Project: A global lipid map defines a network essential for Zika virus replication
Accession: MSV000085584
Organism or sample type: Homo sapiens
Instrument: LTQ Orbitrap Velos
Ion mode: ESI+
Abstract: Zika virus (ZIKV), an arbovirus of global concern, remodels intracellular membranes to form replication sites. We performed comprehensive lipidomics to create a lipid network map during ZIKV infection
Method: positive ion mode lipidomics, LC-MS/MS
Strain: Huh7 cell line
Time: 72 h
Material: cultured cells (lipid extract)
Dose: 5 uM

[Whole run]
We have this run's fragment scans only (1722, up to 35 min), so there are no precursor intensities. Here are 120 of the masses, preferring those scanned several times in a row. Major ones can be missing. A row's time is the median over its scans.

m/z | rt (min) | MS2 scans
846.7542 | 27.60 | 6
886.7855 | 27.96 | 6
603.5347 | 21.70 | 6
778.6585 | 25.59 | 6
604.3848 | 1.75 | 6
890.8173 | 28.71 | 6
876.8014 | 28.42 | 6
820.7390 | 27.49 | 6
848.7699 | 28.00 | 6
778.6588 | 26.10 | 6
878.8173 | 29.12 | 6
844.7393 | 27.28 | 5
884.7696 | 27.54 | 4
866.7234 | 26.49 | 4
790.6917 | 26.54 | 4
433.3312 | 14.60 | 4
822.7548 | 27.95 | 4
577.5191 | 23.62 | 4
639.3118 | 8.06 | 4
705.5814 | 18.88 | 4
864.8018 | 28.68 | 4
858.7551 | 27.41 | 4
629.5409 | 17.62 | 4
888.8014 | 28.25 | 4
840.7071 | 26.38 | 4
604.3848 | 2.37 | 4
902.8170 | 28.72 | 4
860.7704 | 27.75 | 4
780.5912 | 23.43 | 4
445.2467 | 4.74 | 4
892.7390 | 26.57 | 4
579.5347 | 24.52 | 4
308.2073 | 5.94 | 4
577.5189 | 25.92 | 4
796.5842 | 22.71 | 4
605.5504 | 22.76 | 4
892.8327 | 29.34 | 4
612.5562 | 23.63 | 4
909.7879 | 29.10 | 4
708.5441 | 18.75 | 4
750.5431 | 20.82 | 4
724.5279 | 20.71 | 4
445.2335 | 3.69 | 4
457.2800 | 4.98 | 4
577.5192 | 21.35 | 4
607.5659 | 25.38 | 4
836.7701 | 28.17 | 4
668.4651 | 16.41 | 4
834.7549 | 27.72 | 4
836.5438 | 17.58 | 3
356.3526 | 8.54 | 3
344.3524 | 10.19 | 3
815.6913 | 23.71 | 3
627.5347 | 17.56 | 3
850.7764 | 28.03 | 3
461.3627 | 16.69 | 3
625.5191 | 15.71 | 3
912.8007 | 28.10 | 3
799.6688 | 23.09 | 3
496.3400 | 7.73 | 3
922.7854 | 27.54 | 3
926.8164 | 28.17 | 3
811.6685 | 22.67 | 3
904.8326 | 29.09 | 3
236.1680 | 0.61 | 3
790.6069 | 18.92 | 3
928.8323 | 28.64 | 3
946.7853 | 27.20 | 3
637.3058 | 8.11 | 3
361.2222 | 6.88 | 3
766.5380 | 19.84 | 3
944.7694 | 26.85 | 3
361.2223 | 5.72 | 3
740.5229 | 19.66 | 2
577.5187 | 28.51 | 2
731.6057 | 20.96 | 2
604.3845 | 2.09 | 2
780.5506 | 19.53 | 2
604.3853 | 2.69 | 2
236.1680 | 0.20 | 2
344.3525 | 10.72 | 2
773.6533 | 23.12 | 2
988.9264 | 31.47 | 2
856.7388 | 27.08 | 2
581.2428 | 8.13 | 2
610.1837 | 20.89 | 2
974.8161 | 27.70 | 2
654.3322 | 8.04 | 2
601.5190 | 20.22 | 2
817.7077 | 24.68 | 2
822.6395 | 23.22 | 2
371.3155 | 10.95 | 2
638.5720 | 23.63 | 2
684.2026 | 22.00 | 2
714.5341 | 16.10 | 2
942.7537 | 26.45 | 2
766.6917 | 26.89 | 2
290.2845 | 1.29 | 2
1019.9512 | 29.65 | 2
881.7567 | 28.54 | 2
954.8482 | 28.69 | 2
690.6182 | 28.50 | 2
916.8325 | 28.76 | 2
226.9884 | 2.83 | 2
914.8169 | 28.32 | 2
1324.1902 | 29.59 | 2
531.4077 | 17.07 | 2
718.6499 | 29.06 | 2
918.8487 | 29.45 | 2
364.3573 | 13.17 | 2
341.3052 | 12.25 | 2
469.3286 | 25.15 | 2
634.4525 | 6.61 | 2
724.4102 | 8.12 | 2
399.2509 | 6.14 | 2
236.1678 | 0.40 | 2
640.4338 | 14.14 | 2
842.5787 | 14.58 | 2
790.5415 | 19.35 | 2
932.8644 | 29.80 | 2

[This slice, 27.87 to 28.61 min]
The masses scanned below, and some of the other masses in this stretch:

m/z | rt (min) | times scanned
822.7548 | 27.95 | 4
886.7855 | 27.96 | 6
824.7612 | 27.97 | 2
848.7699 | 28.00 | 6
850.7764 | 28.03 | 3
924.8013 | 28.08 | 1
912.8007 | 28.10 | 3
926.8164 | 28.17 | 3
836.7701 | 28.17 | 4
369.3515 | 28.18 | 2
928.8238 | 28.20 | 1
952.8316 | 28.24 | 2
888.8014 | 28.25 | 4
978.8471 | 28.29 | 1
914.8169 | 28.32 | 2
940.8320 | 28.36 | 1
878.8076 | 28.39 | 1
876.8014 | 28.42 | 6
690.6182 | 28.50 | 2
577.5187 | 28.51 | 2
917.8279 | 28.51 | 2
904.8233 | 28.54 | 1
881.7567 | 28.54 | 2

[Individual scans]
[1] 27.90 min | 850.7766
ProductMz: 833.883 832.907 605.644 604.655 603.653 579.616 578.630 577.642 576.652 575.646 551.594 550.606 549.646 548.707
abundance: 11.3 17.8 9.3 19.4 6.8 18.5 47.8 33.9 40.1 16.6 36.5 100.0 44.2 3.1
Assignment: Ion formula probably C53H102NO6+. What was isolated is the M+2 isotope of that ion.

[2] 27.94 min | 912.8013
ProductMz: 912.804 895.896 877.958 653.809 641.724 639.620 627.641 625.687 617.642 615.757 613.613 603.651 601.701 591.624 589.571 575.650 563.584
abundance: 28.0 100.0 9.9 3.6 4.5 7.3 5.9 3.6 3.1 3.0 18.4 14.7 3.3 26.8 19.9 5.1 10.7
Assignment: Ion formula probably C58H106NO6+.

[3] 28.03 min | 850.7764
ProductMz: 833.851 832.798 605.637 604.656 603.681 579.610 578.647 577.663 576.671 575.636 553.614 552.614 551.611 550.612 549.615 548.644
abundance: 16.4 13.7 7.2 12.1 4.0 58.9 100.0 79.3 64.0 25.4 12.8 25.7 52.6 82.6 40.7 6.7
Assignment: The ion is C53H102NO6+. What was isolated is the M+2 isotope of that ion.

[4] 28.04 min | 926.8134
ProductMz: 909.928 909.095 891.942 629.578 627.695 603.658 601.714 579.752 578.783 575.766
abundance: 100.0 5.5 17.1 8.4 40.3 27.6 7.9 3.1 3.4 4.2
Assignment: Ion formula probably C59H108NO6+. A better scan would help confirm this. Much of the strong signal is not assigned to this ion.

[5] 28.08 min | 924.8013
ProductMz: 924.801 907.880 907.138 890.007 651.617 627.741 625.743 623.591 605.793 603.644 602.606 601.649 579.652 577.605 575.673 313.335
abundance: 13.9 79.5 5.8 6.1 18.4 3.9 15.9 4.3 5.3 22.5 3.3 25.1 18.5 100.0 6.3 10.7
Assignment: Ion formula probably C59H106NO6+.

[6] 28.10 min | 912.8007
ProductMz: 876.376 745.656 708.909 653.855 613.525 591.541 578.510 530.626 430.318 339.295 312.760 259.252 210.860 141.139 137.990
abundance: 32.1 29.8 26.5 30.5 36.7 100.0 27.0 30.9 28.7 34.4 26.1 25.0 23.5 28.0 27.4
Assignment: The ion is C58H106NO6+.

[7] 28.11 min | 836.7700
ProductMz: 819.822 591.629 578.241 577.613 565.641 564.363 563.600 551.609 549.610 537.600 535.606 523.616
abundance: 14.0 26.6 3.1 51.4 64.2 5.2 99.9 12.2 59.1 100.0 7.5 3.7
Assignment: The ion is C52H102NO6+. A better scan would help confirm this.

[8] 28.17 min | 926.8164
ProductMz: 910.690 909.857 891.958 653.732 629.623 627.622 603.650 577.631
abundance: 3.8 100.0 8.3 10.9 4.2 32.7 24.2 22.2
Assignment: Ion formula probably C59H108NO6+. Much of the strong signal is not assigned to this ion.

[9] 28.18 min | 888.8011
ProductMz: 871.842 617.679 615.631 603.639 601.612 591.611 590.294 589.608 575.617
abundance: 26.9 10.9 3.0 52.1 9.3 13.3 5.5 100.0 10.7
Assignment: Ion formula probably C56H106NO6+. A better scan would help confirm this.

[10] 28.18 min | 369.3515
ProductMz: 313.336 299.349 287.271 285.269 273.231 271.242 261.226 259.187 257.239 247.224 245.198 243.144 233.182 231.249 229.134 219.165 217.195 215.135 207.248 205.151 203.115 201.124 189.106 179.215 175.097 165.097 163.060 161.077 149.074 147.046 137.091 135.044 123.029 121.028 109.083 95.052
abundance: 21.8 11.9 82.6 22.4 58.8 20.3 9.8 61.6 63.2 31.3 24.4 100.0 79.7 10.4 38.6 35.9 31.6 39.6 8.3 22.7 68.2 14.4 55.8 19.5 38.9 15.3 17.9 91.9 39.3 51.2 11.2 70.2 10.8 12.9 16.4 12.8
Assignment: The ion is C27H45+. A better scan would help confirm this. Much of the strong signal is not assigned to this ion.

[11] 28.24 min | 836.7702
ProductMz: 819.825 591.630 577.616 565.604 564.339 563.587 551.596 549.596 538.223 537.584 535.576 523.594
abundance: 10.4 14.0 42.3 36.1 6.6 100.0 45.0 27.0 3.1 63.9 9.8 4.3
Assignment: The ion is C52H102NO6+. A better scan would help confirm this.

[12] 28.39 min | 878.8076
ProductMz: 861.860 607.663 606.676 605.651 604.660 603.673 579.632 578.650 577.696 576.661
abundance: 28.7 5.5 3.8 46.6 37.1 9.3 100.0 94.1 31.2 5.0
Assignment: The ion is C55H106NO6+. What was isolated is the M+2 isotope of that ion.

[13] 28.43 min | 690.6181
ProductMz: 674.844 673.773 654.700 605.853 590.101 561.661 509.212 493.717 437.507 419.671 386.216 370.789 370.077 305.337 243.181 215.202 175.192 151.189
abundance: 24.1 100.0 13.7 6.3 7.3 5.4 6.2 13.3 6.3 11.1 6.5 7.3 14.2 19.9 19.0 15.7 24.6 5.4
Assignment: Ion formula probably C47H80NO2+. A better scan would help confirm this.

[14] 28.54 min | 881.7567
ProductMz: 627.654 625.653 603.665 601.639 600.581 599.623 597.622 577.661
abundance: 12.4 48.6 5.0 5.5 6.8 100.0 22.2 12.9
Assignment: The ion is C55H102NaO6+. A better scan would help confirm this.

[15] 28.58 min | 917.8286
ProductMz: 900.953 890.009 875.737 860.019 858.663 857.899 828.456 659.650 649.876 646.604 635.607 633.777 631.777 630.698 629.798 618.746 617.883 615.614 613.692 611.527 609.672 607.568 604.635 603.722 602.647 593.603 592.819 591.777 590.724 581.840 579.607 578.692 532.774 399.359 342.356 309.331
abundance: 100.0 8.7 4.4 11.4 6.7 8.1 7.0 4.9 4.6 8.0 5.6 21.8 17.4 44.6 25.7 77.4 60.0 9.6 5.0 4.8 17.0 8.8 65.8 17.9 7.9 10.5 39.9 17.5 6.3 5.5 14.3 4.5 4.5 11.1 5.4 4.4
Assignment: The ion is C57H109N2O6+. Another ion of the same compound would help confirm this.

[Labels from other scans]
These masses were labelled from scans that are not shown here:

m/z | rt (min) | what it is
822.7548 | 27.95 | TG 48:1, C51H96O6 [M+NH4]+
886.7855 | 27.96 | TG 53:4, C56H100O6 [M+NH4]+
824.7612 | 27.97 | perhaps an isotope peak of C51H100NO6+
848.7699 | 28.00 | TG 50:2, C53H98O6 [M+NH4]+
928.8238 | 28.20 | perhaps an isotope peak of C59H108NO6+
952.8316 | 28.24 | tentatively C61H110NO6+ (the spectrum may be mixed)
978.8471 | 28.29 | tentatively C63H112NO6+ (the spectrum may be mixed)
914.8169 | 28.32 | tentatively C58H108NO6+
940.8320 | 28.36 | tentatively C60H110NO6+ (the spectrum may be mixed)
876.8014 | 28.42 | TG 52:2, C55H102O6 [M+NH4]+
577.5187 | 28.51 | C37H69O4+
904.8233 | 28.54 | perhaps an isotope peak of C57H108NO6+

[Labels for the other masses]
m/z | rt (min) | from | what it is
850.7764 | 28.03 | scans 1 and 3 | perhaps an isotope peak of C53H102NO6+
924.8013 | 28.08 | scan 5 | tentatively C59H106NO6+
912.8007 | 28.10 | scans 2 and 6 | tentatively C58H106NO6+
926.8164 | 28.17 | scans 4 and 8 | tentatively C59H108NO6+ (the spectrum may be mixed)
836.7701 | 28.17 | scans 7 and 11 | probably C52H102NO6+
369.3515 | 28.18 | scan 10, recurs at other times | probably C27H45+ (the spectrum may be mixed) (perhaps background, or a peak's tail)
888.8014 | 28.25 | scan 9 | tentatively C56H106NO6+
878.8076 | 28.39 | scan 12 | perhaps an isotope peak of C55H106NO6+
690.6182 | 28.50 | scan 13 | tentatively C47H80NO2+
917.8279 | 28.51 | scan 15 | probably C57H109N2O6+
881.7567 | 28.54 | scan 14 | probably C55H102NaO6+